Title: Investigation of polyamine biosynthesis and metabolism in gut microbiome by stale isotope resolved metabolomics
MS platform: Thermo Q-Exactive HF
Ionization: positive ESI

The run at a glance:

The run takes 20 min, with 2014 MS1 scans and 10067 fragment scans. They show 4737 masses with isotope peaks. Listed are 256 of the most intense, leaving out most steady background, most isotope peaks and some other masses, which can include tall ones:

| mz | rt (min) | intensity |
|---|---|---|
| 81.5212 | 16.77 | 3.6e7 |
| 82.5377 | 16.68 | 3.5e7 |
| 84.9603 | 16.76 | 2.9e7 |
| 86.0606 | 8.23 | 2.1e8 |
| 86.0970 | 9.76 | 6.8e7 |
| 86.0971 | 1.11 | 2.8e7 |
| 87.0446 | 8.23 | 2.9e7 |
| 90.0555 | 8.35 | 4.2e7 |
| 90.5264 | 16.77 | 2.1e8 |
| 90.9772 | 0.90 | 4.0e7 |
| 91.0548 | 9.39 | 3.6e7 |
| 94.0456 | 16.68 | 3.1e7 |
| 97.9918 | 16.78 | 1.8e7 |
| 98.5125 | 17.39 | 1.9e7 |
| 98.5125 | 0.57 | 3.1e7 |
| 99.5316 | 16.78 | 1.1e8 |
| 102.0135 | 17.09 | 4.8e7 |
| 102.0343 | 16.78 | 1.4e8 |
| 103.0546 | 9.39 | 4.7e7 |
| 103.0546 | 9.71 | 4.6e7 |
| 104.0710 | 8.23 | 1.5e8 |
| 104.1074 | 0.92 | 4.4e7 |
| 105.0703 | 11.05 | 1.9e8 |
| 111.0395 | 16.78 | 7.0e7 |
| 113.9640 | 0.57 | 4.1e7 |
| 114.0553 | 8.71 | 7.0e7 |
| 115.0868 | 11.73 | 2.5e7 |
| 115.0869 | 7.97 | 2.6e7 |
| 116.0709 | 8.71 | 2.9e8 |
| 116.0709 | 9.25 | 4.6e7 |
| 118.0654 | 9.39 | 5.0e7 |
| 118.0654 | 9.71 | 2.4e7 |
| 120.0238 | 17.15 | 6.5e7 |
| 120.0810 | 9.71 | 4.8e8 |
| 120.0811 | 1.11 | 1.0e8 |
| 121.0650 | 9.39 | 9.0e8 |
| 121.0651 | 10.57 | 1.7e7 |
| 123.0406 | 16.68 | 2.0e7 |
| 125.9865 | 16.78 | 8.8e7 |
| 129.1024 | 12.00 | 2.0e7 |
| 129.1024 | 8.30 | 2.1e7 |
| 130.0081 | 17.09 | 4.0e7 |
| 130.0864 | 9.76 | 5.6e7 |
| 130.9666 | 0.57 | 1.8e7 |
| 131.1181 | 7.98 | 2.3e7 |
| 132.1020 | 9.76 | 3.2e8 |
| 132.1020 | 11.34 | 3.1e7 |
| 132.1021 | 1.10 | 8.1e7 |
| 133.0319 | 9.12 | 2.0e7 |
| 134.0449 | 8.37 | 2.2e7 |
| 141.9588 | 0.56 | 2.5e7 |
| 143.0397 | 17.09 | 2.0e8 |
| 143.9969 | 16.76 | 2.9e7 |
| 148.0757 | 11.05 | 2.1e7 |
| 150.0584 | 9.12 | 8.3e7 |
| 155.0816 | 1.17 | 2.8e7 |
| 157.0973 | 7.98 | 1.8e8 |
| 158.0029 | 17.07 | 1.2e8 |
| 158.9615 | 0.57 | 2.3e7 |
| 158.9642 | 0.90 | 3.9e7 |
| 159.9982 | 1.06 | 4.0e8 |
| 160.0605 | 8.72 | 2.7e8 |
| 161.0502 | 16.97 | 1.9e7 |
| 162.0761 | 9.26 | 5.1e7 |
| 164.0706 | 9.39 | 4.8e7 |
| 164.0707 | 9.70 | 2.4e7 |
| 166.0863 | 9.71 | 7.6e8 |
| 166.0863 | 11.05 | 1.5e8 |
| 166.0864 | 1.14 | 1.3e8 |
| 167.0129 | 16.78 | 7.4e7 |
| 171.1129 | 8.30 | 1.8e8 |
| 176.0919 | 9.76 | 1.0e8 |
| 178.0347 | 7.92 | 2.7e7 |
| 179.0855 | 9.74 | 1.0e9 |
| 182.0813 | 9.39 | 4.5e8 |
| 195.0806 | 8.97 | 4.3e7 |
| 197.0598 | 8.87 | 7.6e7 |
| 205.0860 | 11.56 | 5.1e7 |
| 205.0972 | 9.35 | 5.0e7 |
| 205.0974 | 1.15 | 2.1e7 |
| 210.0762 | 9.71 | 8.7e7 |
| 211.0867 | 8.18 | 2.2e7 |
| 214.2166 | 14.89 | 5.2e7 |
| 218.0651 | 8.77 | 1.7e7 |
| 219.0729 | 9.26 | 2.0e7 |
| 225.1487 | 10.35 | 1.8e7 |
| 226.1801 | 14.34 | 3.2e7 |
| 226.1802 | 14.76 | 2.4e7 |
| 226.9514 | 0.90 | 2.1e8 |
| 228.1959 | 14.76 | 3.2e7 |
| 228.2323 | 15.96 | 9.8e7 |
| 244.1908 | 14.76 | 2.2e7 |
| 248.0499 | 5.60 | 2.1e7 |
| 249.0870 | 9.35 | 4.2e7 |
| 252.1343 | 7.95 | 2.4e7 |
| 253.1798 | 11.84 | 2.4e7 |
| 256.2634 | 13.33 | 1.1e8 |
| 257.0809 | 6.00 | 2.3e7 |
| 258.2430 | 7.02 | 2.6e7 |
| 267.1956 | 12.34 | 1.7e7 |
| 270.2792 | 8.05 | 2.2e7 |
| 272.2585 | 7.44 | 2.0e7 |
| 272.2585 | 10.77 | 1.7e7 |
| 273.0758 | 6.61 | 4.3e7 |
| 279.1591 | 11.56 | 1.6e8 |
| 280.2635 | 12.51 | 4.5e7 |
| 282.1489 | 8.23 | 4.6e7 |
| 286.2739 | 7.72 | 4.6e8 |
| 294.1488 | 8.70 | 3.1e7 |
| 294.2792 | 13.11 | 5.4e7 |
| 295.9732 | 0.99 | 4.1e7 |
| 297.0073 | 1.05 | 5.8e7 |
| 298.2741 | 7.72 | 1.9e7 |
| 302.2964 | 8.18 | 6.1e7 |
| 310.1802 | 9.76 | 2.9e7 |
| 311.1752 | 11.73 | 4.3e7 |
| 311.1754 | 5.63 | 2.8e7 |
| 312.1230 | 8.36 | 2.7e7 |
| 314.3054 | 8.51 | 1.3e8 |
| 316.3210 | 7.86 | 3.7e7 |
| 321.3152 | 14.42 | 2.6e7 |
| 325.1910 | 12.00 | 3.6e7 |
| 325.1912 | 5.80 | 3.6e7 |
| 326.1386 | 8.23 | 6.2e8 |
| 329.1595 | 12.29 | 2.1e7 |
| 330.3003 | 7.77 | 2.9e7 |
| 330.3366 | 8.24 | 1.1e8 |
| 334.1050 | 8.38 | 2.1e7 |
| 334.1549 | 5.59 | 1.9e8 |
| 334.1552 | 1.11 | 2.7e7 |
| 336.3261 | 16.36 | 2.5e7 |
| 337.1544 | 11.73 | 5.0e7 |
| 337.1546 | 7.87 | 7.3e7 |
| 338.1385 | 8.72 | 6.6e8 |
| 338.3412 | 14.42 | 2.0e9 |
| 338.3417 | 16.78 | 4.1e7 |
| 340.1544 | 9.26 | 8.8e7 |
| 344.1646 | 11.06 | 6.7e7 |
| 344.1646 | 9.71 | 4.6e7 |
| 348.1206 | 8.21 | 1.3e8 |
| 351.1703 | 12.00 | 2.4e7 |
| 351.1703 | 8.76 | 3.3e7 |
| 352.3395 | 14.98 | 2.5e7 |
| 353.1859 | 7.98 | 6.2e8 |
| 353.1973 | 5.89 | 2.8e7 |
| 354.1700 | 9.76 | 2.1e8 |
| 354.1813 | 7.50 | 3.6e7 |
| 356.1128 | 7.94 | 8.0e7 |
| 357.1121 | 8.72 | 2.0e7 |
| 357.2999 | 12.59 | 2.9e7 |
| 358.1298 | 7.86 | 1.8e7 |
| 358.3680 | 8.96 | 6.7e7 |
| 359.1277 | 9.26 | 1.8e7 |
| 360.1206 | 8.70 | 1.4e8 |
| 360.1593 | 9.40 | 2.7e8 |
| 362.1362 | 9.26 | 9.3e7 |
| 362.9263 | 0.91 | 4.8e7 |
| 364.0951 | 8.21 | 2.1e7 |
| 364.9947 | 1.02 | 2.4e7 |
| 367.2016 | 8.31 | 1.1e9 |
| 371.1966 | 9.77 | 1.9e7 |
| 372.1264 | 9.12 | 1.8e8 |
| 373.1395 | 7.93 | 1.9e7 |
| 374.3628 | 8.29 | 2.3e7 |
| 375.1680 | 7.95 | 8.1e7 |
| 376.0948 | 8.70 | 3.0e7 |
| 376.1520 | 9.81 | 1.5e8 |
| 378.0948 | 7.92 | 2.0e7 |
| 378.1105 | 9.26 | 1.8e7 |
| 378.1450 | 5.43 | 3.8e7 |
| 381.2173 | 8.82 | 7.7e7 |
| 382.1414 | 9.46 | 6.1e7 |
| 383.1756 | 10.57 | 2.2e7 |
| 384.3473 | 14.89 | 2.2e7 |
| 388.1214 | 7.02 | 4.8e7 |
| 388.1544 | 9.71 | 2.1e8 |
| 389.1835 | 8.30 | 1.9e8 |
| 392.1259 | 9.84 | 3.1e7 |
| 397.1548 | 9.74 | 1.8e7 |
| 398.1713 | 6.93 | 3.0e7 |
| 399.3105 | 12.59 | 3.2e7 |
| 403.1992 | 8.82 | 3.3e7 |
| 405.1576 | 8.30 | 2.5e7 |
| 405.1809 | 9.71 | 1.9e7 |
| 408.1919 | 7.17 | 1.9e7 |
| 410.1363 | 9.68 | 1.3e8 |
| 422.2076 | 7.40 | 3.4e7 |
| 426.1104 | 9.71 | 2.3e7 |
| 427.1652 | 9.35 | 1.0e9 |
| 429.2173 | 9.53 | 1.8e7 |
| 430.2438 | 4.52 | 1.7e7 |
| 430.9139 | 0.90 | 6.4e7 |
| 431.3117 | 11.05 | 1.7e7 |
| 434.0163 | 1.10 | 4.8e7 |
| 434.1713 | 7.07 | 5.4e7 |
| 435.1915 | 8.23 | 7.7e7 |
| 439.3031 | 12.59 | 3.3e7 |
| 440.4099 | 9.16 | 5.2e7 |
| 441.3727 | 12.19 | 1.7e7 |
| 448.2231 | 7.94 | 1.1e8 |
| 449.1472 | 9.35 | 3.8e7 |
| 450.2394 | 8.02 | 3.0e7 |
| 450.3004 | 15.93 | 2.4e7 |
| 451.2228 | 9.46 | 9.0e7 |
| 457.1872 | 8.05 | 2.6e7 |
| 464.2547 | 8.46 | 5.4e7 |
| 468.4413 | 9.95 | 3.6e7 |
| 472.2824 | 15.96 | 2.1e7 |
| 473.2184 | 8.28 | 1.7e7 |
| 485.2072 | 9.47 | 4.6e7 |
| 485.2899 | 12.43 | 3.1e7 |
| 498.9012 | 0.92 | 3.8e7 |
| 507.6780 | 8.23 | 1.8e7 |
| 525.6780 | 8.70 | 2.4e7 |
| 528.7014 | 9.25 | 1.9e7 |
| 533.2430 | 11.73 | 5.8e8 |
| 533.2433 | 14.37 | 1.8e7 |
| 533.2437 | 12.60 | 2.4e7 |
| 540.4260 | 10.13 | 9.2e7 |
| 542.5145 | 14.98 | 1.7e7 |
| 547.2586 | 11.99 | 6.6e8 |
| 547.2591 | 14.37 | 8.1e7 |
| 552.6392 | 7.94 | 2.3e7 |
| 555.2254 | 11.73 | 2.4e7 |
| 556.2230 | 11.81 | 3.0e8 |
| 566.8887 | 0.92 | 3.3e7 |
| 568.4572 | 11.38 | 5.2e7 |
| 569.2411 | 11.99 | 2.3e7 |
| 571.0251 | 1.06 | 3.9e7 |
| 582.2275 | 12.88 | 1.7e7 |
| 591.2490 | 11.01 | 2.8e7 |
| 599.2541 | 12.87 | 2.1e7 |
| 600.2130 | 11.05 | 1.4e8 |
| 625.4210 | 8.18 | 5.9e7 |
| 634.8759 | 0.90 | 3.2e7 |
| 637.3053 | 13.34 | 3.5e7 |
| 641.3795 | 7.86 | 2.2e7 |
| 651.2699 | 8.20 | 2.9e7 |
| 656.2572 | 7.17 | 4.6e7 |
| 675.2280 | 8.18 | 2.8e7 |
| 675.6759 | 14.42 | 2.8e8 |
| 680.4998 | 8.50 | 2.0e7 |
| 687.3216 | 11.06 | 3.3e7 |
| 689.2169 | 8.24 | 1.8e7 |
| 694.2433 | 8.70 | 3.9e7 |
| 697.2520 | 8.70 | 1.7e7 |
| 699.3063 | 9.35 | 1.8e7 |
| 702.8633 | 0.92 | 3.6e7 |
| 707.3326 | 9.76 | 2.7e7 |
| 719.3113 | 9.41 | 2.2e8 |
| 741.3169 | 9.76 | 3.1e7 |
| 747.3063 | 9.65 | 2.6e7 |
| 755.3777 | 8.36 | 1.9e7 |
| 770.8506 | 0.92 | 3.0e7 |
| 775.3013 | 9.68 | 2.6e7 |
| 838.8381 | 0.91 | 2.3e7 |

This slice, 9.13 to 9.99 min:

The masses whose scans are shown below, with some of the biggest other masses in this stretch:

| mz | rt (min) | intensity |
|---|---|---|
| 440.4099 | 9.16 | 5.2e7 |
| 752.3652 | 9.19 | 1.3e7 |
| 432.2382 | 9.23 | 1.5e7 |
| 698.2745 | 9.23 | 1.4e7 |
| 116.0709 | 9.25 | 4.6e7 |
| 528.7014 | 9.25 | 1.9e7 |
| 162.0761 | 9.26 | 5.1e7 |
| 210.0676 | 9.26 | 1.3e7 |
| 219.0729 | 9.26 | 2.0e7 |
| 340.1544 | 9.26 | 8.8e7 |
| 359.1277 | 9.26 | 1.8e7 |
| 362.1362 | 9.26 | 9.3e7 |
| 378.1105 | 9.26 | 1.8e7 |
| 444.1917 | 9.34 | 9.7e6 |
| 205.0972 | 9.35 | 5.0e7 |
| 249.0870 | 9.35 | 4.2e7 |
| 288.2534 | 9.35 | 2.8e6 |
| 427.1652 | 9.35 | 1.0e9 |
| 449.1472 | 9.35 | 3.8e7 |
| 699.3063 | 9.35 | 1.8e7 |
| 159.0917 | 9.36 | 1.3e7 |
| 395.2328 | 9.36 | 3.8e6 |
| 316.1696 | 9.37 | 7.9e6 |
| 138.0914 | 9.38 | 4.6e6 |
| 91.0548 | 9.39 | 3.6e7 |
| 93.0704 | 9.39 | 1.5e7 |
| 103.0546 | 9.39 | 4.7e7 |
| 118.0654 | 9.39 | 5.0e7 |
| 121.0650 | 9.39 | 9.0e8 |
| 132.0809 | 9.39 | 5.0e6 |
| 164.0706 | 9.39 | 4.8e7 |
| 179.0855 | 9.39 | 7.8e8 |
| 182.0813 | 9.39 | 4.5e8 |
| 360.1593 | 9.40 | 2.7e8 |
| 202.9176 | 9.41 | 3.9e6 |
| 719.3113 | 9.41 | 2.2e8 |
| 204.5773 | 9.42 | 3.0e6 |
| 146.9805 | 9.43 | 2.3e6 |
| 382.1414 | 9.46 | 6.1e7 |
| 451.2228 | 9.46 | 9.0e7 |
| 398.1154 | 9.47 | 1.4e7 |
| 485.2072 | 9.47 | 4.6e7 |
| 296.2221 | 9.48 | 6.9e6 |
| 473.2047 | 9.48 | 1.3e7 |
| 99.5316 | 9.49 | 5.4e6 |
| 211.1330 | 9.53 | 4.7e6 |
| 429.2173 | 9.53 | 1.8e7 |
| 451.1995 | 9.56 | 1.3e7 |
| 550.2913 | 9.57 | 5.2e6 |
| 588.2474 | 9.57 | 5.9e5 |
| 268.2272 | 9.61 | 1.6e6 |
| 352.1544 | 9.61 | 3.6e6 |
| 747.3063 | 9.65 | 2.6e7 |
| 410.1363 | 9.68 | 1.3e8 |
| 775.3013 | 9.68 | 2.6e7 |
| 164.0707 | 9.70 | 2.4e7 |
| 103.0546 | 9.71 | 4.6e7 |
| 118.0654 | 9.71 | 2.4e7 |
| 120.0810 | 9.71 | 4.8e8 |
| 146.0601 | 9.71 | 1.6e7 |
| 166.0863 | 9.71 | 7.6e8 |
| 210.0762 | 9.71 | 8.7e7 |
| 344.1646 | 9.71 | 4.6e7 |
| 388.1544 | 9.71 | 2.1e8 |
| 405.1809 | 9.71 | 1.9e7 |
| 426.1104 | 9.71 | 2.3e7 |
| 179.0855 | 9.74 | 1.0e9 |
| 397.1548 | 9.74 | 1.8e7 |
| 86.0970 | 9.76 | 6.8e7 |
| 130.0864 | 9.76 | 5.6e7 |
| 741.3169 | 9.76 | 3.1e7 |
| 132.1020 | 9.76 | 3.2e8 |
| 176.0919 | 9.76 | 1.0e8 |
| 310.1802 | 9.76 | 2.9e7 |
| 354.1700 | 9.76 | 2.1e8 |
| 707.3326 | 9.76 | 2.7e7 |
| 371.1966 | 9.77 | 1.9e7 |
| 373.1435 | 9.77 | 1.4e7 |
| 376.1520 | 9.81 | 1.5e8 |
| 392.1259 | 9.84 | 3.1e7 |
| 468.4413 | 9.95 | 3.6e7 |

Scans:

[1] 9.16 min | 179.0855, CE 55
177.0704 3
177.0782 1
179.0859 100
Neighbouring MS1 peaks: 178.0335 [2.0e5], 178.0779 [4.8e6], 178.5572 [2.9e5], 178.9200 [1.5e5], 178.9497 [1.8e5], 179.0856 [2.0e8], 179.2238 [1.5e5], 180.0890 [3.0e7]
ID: Ion formula C14H11+; adduct and structure open. Possibly formed in the source.

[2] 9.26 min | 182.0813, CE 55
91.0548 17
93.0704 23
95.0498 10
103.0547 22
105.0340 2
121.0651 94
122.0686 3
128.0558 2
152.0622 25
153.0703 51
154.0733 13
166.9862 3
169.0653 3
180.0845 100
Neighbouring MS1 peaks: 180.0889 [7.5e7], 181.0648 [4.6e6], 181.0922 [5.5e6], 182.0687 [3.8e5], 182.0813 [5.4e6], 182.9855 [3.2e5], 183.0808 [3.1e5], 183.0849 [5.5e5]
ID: Fragment formulas: 121.0651 C8H9O+, 103.0547 C8H7+, 93.0704 C7H9+. Ion formula C9H12NO3+; adduct and structure open.

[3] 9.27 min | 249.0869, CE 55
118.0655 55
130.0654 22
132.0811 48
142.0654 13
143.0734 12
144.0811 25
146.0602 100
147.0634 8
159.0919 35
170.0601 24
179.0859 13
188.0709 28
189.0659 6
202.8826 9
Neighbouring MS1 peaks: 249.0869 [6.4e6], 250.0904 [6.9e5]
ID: Fragment formulas: 146.0602 C9H8NO+, 118.0655 C8H8N+. [M+H]+ of C12H12N2O4; best candidate, uncertain: 2-(carboxyamino)-3-(1H-indol-3-yl)propanoic acid, O=C(O)NC(Cc1c[nH]c2ccccc12)C(=O)O. Confidence 0.64.
Chance of each structure for C12H12N2O4 [M+H]+: 2-(carboxyamino)-3-(1H-indol-3-yl)propanoic acid, O=C(O)NC(Cc1c[nH]c2ccccc12)C(=O)O 64%; 3-(2-amino-2-carboxyethyl)indole-1-carboxylic acid, NC(Cc1cn(C(=O)O)c2ccccc12)C(=O)O 3%; something else 33%

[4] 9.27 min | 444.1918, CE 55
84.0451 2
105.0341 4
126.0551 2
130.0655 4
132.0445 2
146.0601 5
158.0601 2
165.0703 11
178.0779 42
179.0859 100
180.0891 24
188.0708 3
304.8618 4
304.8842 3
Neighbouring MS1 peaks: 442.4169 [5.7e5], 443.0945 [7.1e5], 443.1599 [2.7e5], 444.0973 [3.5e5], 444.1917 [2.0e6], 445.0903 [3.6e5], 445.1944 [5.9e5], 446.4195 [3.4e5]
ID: Likely O=C(NC(Cc1c[nH]c2ccccc12)C(=O)O)OCC1c2ccccc2-c2ccccc21 (C26H22N2O4, [M+NH4]+). Confidence 0.80. Class: Fluorenes. This ion alone may not settle the call.

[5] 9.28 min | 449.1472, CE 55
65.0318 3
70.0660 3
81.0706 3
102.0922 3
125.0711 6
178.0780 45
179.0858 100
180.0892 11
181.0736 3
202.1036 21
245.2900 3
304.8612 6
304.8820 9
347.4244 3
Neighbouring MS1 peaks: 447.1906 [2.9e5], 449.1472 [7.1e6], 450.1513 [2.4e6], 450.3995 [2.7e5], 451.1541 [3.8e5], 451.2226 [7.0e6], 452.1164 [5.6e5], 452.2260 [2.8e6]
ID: Appears at about the same time as scan 4, and the two masses fit one molecule, C26H22N2O4, as [M+NH4]+ there and [M+Na]+ here. Likely O=C(NC(Cc1c[nH]c2ccccc12)C(=O)O)OCC1c2ccccc2-c2ccccc21 (C26H22N2O4, [M+Na]+). Confidence 0.84. Class: Fluorenes. This ion alone may not settle the call.

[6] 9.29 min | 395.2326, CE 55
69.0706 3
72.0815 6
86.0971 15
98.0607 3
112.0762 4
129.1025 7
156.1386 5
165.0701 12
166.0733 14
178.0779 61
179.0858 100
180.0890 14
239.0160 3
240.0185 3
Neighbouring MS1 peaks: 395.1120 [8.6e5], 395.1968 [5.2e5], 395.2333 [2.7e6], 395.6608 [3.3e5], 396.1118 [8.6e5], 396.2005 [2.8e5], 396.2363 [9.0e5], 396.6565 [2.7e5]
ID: Ion formula C24H31N2O3+; adduct and structure open. Confidence 0.94. Class: Fluorenes.

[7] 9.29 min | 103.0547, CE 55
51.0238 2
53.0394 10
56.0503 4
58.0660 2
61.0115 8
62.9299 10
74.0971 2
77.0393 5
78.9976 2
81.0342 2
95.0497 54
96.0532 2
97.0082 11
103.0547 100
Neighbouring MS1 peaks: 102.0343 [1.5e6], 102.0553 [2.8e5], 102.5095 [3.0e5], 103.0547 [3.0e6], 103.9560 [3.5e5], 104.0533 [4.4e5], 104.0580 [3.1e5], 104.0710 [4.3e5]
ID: Comes out with scan 2, which has this ion among its fragments, so it may be a piece broken off in the ion source. Going by this scan only: Ion formula C8H7+; adduct and structure open. A better scan would help confirm this.

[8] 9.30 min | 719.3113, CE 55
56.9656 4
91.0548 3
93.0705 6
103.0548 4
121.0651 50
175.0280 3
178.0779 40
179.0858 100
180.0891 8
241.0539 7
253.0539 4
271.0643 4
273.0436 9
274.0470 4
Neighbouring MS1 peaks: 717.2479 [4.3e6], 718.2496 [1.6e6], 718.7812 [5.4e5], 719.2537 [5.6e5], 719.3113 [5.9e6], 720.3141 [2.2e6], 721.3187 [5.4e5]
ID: Fragment formulas: 179.0858 C14H11+, 121.0651 C8H9O+, 93.0705 C7H9+. Tentative composition C46H43N2O6+. Confidence 0.50.
Chance of each structure for C23H21NO3 [2M+H]+: 9H-fluoren-9-ylmethyl N-[2-(4-hydroxyphenyl)ethyl]carbamate, O=C(NCCc1ccc(O)cc1)OCC1c2ccccc2-c2ccccc21 (in silico) 19%; something else 81%

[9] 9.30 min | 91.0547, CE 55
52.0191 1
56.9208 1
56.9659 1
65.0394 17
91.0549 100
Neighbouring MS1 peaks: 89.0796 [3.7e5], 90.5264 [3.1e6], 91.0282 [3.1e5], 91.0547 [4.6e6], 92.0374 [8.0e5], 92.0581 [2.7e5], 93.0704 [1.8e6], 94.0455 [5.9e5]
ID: Elutes with scan 2, which has this ion among its fragments, so it may be a piece broken off in the ion source. Going by this scan only: Tentative composition C7H7+. Confidence 0.76.

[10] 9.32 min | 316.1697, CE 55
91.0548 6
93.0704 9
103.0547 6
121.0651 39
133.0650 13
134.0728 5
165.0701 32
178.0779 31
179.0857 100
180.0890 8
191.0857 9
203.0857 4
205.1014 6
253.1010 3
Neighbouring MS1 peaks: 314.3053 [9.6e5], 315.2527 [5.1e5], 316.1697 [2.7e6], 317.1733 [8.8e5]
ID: Tentative composition C22H22NO+. Confidence 0.75.

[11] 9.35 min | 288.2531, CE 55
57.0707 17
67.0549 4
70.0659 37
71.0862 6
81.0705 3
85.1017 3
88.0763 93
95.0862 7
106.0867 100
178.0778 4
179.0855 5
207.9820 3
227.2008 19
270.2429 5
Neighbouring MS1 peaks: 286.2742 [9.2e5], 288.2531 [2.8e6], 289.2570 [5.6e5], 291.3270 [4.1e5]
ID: Assigned product ions: 106.0867 C4H12NO2+, 88.0763 C4H10NO+. Lauryl diethanolamide, C16H33NO3, [M+H]+, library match (level 2). SMILES CCCCCCCCCCCC(=O)N(CCO)CCO Chain isomers are possible.

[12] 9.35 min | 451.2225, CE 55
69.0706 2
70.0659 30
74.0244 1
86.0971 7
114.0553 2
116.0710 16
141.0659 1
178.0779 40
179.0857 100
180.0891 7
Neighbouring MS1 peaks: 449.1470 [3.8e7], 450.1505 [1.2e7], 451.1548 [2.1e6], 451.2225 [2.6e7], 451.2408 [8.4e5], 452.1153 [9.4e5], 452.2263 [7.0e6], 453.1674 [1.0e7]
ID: Assigned product ions: 179.0857 C14H11+, 116.0710 C5H10NO2+, 86.0971 C5H12N+, 70.0659 C4H8N+. Tentatively CC(C)CC(NC(=O)OCC1c2ccccc2-c2ccccc21)C(=O)N1CCCC1C(=O)O or a related isomer (C26H30N2O5, [M+H]+). Confidence 0.51.
Chance of each structure for C26H30N2O5 [M+H]+: CC(C)CC(NC(=O)OCC1c2ccccc2-c2ccccc21)C(=O)N1CCCC1C(=O)O 8%; CCC(C)C(NC(=O)OCC1c2ccccc2-c2ccccc21)C(=O)N1CCCC1C(=O)O 4%; something else 88%

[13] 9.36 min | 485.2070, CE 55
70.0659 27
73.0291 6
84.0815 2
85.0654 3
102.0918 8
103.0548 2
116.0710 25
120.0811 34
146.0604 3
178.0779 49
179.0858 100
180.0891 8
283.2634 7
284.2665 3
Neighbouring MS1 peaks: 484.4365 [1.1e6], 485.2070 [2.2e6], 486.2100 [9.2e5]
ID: Peaks explained: 179.0858 C14H11+, 120.0811 C8H10N+, 116.0710 C5H10NO2+, 102.0918 C5H12NO+, 73.0291 C3H5O2+, 70.0659 C4H8N+. Likely O=C(NC(Cc1ccccc1)C(=O)N1CCCC1C(=O)O)OCC1c2ccccc2-c2ccccc21 or a close isomer (C29H28N2O5, [M+H]+). Confidence 0.72. Class: Carboxylic acids and derivatives.

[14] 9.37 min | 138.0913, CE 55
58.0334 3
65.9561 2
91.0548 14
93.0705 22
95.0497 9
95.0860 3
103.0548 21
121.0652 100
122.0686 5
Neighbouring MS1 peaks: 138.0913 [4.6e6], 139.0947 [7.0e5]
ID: Assigned product ions: 121.0652 C8H9O+, 103.0548 C8H7+, 93.0705 C7H9+, 91.0548 C7H7+. Ion formula C8H12NO+; adduct and structure open. Confidence 1.00. Class: Benzene and substituted derivatives.

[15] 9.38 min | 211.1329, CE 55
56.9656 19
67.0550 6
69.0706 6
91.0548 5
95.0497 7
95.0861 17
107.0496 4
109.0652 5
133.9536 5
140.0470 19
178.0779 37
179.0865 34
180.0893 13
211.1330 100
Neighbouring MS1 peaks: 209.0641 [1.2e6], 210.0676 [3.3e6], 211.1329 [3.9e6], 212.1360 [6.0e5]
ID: Fragment formulas: 109.0652 C7H9O+, 95.0861 C7H11+, 95.0497 C6H7O+, 91.0548 C7H7+, 69.0706 C5H9+, 67.0550 C5H7+. Ion C12H19O3+, likely [M+H]+ of C12H18O3; structure open.

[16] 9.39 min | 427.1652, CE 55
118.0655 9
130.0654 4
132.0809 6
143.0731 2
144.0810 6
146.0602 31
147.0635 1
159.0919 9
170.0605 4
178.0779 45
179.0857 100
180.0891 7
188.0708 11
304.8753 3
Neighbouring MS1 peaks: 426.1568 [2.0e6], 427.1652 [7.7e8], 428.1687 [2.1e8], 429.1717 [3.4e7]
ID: Appears at about the same time as scan 4, and the two masses fit one molecule, C26H22N2O4, as [M+NH4]+ there and [M+H]+ here. Fragment formulas: 188.0708 C11H10NO2+, 179.0857 C14H11+, 146.0602 C9H8NO+. [M+H]+ of C26H22N2O4: O=C(NC(Cc1c[nH]c2ccccc12)C(=O)O)OCC1c2ccccc2-c2ccccc21. Confidence 0.90. Class: Fluorenes.
Chance of each structure for C26H22N2O4 [M+H]+: O=C(NC(Cc1c[nH]c2ccccc12)C(=O)O)OCC1c2ccccc2-c2ccccc21 90%; something else 10%

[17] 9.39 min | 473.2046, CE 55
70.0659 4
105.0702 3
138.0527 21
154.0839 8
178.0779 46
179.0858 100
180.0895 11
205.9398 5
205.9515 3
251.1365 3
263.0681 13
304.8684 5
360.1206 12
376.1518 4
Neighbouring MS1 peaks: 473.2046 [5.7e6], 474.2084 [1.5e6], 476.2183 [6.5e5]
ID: Comes out with scan 12, and together they fit one molecule, C26H30N2O5, as [M+H]+ there and [M+Na]+ here. That would make the ion C26H30N2NaO5+.
Chance of each structure for C26H30N2O5 [M+Na]+: CCC(C)C(NC(=O)OCC1c2ccccc2-c2ccccc21)C(=O)N1CCCC1C(=O)O 6%; CC(C)CC(NC(=O)C1CCCN1C(=O)OCC1c2ccccc2-c2ccccc21)C(=O)O 6%; CC(C)CC(NC(=O)OCC1c2ccccc2-c2ccccc21)C(=O)N1CCCC1C(=O)O 5%; CC(C)(C)N(CC(=O)O)C(=O)C1(NC(=O)OCC2c3ccccc3-c3ccccc32)CCC1 4%; something else 79%

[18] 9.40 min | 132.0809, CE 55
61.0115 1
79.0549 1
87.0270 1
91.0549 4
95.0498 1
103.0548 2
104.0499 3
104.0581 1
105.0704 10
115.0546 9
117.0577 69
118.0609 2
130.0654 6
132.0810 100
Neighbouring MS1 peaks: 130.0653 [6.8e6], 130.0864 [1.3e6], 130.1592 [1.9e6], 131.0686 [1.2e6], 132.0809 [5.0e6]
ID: Elutes with scan 3, which has this ion among its fragments, so it may be a piece broken off in the ion source. Going by this scan only: Fragment formulas: 115.0546 C9H7+, 105.0704 C8H9+, 91.0549 C7H7+. Ion formula C9H10N+; adduct and structure open. Possibly formed in the source. Confidence 1.00.

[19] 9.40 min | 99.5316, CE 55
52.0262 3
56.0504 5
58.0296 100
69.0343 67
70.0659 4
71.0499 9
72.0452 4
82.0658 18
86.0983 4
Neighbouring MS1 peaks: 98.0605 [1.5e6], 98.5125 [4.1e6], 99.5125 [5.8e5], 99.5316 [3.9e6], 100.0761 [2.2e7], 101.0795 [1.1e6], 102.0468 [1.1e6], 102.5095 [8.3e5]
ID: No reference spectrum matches. Formula: undetermined. The spectrum may be mixed.

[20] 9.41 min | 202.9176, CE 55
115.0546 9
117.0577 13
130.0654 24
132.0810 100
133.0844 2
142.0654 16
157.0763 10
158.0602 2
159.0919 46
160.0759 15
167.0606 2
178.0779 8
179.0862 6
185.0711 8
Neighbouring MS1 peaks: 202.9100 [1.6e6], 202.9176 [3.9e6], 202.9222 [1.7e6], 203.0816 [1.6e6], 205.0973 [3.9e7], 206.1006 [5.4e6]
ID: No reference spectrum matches. Formula: undetermined. The spectrum may be mixed.

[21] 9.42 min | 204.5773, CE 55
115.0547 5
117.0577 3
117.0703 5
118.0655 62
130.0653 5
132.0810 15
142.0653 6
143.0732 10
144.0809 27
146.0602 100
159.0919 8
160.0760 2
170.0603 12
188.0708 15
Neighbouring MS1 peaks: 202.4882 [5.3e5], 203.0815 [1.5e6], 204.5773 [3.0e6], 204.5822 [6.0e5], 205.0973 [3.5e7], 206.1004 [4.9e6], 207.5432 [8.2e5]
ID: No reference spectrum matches. Formula: undetermined. The spectrum may be mixed.

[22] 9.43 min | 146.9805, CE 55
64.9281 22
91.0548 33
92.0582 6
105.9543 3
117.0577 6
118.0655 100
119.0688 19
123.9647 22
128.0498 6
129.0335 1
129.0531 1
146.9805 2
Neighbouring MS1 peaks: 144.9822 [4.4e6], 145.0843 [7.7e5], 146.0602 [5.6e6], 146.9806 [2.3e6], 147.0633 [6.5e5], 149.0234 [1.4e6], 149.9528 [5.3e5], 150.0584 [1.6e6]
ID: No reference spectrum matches. Formula: undetermined.

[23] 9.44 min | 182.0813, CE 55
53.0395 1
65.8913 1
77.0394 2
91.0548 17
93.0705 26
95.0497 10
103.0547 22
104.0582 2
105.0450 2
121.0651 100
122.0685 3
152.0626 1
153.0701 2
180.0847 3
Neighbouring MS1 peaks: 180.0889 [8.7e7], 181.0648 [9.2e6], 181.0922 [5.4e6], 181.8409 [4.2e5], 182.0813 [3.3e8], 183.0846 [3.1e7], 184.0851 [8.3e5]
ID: Fragments: 121.0651 C8H9O+, 93.0705 C7H9+. Ion formula C9H12NO3+; adduct and structure open. Confidence 1.00.

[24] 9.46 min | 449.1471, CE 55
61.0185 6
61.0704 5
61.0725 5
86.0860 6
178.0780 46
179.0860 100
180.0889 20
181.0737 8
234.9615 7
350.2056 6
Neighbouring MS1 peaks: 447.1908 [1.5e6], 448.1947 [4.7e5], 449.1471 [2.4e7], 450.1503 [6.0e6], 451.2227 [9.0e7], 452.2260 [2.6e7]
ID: Comes out with scan 4, and the two masses fit one molecule, C26H22N2O4, as [M+NH4]+ there and [M+Na]+ here. Likely O=C(NC(Cc1c[nH]c2ccccc12)C(=O)O)OCC1c2ccccc2-c2ccccc21 (C26H22N2O4, [M+Na]+). This ion alone may not settle the call. Confidence 0.84.

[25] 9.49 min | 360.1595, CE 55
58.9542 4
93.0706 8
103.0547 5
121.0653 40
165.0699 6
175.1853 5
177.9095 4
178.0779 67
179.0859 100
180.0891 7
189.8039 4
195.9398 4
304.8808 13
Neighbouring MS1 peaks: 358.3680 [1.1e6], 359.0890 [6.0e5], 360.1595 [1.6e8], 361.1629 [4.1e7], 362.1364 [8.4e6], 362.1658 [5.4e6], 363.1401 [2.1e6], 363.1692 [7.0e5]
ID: Ion formula C23H22NO3+; adduct and structure open. Confidence 0.96. Class: Fluorenes.

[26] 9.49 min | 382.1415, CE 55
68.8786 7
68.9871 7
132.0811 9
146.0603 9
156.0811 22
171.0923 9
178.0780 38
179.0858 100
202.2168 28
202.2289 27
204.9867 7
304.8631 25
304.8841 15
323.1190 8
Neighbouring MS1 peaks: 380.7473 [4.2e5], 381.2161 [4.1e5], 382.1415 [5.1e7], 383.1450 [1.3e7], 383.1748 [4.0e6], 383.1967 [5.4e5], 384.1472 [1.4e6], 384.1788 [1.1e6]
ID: Ion C23H21NNaO3+, likely [M+Na]+ of C23H21NO3; structure open. This ion alone may not settle the call. Confidence 0.90.

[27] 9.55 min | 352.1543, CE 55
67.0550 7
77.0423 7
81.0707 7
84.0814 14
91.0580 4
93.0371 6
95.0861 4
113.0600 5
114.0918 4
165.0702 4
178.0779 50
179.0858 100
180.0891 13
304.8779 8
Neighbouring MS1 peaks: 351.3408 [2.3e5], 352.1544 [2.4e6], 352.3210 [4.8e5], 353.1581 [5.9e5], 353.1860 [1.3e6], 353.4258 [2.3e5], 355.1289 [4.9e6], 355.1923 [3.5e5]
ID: Assigned ions: 179.0858 C14H11+, 84.0814 C5H10N+. Ion formula C21H22NO4+; adduct and structure open. Confidence 1.00. Class: Fluorenes.

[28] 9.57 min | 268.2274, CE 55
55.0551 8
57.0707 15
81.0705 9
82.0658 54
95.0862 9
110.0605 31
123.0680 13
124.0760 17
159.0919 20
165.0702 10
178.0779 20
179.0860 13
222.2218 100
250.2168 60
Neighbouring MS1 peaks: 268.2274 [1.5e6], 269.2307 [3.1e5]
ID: Assigned product ions: 222.2218 C15H28N+, 124.0760 C7H10NO+, 110.0605 C6H8NO+, 82.0658 C5H8N+. Ion formula C16H30NO2+; adduct and structure open. Confidence 0.99.

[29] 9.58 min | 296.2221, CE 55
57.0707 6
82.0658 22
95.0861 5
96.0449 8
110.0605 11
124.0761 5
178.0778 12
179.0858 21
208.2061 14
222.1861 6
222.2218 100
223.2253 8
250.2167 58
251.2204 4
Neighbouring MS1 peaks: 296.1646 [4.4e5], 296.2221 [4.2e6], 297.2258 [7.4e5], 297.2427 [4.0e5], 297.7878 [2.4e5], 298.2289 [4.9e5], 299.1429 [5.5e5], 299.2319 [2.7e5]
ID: Fragments: 222.2218 C15H28N+, 208.2061 C14H26N+, 82.0658 C5H8N+. Ion formula C17H30NO3+; adduct and structure open. Confidence 0.99.

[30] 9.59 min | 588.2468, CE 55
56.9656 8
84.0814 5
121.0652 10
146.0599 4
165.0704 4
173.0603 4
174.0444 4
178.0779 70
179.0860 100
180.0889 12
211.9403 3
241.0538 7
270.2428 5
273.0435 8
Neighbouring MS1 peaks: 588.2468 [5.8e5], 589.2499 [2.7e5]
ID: Tentative composition C31H39KN3O6+. This ion alone may not settle the call. Confidence 0.73.

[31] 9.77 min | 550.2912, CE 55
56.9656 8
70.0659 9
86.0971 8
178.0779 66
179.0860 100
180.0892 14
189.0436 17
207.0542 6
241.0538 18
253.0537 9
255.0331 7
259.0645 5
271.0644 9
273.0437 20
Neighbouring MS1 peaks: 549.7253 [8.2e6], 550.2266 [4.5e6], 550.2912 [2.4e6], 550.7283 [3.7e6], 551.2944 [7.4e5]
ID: Tentative composition C31H40N3O6+. Confidence 0.84. The spectrum may be mixed.

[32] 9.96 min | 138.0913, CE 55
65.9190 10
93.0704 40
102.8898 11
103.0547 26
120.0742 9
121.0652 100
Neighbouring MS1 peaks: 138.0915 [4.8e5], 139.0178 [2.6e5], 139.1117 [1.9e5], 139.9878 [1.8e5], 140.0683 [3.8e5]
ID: Fragments: 121.0652 C8H9O+, 103.0547 C8H7+, 93.0704 C7H9+. Ion formula C8H12NO+; adduct and structure open. Confidence 1.00. Class: Benzene and substituted derivatives.

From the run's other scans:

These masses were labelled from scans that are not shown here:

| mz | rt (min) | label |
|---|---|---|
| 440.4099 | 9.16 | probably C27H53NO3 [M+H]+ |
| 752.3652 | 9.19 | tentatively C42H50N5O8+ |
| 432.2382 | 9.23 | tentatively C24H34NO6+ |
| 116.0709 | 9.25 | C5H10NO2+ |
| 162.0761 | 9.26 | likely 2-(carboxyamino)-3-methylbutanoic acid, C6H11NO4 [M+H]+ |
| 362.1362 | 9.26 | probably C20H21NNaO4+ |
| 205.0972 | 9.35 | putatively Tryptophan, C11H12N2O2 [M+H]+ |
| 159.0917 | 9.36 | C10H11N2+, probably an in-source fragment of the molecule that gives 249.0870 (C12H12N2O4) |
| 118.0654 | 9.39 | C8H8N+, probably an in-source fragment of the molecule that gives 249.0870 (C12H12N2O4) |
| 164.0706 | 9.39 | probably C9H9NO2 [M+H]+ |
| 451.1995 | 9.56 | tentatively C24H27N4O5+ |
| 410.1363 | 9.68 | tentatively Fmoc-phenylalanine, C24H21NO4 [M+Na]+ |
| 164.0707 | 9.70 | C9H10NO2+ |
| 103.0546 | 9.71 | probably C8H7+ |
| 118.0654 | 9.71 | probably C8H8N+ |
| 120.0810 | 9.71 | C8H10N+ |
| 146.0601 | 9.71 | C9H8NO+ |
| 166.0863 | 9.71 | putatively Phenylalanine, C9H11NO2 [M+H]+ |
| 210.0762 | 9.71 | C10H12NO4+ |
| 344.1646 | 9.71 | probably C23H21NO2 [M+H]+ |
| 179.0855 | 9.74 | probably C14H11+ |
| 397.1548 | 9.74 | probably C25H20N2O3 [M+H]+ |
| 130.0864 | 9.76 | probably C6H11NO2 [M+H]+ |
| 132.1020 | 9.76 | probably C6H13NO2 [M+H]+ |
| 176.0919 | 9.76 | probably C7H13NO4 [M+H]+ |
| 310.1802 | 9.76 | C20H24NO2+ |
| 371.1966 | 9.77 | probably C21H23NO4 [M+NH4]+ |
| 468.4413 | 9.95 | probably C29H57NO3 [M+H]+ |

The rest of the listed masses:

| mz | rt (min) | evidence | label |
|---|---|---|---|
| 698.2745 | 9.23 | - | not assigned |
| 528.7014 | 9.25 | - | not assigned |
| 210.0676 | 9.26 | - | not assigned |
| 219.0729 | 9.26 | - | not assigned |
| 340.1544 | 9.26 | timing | probably [M+H]+ of the molecule that gives 362.1362 (C20H21NO4) |
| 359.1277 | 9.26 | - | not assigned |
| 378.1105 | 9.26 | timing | probably [M+K]+ of the molecule that gives 362.1362 (C20H21NO4) |
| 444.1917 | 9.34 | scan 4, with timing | probably [M+NH4]+ of the molecule that gives 427.1652 (C26H22N2O4) |
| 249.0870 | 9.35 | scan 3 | tentatively 2-(carboxyamino)-3-(1H-indol-3-yl)propanoic acid, C12H12N2O4 [M+H]+ |
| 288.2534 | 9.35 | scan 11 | putatively Lauryl diethanolamide or an isomer, C16H33NO3 [M+H]+, usually a lab contaminant |
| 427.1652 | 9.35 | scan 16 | O=C(NC(Cc1c[nH]c2ccccc12)C(=O)O)OCC1c2ccccc2-c2ccccc21, C26H22N2O4 [M+H]+ |
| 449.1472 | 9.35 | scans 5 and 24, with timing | probably [M+Na]+ of the molecule that gives 427.1652 (C26H22N2O4) |
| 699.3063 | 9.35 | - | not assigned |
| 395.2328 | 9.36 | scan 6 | C24H31N2O3+ |
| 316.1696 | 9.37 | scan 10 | tentatively C22H22NO+ |
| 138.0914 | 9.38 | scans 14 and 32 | C8H12NO+, which with 121.0650 fits [M+NH4]+ of C8H8O |
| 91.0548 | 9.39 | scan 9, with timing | C7H7+, probably an in-source fragment of the molecule that gives 182.0813 (C9H12NO3+) |
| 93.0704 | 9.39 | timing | probably an in-source fragment of the molecule that gives 182.0813 (C9H12NO3+) |
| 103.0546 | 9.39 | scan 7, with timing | C8H7+, probably an in-source fragment of the molecule that gives 182.0813 (C9H12NO3+) |
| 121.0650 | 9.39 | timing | probably [M+H]+ of the molecule that gives 138.0914 (C8H8O) |
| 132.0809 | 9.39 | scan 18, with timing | C9H10N+, probably an in-source fragment of the molecule that gives 249.0870 (C12H12N2O4) |
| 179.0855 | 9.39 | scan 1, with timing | C14H11+, probably an in-source fragment of the molecule that gives 427.1652 (C26H22N2O4) |
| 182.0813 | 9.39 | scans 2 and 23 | probably C9H12NO3+ |
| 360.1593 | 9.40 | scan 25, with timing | probably [M+H]+ of the molecule that gives 382.1414 (C23H21NO3) |
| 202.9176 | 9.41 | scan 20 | not assigned |
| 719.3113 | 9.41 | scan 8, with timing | probably [2M+H]+ of the molecule that gives 382.1414 (C23H21NO3) |
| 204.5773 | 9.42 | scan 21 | not assigned |
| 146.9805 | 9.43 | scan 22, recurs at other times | not assigned (perhaps background, or a peak's tail) |
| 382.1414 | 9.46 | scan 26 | probably C23H21NO3 [M+Na]+ |
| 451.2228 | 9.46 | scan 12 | tentatively CC(C)CC(NC(=O)OCC1c2ccccc2-c2ccccc21)C(=O)N1CCCC1C(=O)O or an isomer, C26H30N2O5 [M+H]+ |
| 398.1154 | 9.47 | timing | probably [M+K]+ of the molecule that gives 382.1414 (C23H21NO3) |
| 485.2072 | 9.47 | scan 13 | likely O=C(NC(Cc1ccccc1)C(=O)N1CCCC1C(=O)O)OCC1c2ccccc2-c2ccccc21 or an isomer, C29H28N2O5 [M+H]+ |
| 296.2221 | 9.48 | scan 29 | C17H30NO3+ |
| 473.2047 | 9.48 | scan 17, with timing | probably [M+Na]+ of the molecule that gives 451.2228 (C26H30N2O5) |
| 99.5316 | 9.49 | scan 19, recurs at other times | not assigned (perhaps background, or a peak's tail) |
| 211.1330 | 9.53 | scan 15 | probably C12H18O3 [M+H]+ |
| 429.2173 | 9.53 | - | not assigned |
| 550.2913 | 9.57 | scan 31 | tentatively C31H40N3O6+ (the spectrum may be mixed) |
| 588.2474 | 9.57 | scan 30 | tentatively C31H39KN3O6+ |
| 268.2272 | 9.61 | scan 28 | C16H30NO2+ |
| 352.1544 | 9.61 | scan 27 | C21H22NO4+ |
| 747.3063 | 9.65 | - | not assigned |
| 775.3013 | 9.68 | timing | probably [2M+H]+ of the molecule that gives 410.1363 (tentatively Fmoc-phenylalanine) |
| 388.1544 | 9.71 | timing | probably [M+H]+ of the molecule that gives 410.1363 (tentatively Fmoc-phenylalanine) |
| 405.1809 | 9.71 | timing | probably [M+NH4]+ of the molecule that gives 410.1363 (tentatively Fmoc-phenylalanine) |
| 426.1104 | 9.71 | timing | probably [M+K]+ of the molecule that gives 410.1363 (tentatively Fmoc-phenylalanine) |
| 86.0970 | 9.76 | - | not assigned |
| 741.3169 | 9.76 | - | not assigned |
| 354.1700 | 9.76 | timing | probably [M+H]+ of the molecule that gives 371.1966 (C21H23NO4) |
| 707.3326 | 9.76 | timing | probably [2M+H]+ of the molecule that gives 371.1966 (C21H23NO4) |
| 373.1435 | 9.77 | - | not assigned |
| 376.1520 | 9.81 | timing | probably [M+Na]+ of the molecule that gives 371.1966 (C21H23NO4) |
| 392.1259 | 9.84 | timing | probably [M+K]+ of the molecule that gives 371.1966 (C21H23NO4) |

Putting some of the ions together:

- At 9.26 min, 3 masses probably come from one molecule, C20H21NO4: 362.1362 [M+Na]+, 340.1544 [M+H]+ and 378.1105 [M+K]+.
- At 9.35 min, 4 masses probably come from one molecule, O=C(NC(Cc1c[nH]c2ccccc12)C(=O)O)OCC1c2ccccc2-c2ccccc21 (C26H22N2O4): 427.1652 [M+H]+, 449.1472 [M+Na]+, 444.1917 [M+NH4]+ and 179.0855 fragment.
- At 9.35 min, 4 masses probably come from one molecule, tentatively 2-(carboxyamino)-3-(1H-indol-3-yl)propanoic acid (C12H12N2O4): 249.0870 [M+H]+, 118.0654 fragment, 132.0809 fragment and 159.0917 fragment.
- At 9.38 min, 2 masses probably come from one molecule, C8H8O: 138.0914 [M+NH4]+ and 121.0650 [M+H]+.
- At 9.46 min, 2 masses probably come from one molecule, tentatively CC(C)CC(NC(=O)OCC1c2ccccc2-c2ccccc21)C(=O)N1CCCC1C(=O)O or an isomer (C26H30N2O5): 451.2228 [M+H]+ and 473.2047 [M+Na]+.
- At 9.46 min, 4 masses probably come from one molecule, C23H21NO3: 382.1414 [M+Na]+, 360.1593 [M+H]+, 398.1154 [M+K]+ and 719.3113 [2M+H]+.
- At 9.68 min, 5 masses probably come from one molecule, tentatively Fmoc-phenylalanine (C24H21NO4): 410.1363 [M+Na]+, 388.1544 [M+H]+, 405.1809 [M+NH4]+, 426.1104 [M+K]+ and 775.3013 [2M+H]+.
- At 9.77 min, 5 masses probably come from one molecule, C21H23NO4: 371.1966 [M+NH4]+, 354.1700 [M+H]+, 376.1520 [M+Na]+, 392.1259 [M+K]+ and 707.3326 [2M+H]+.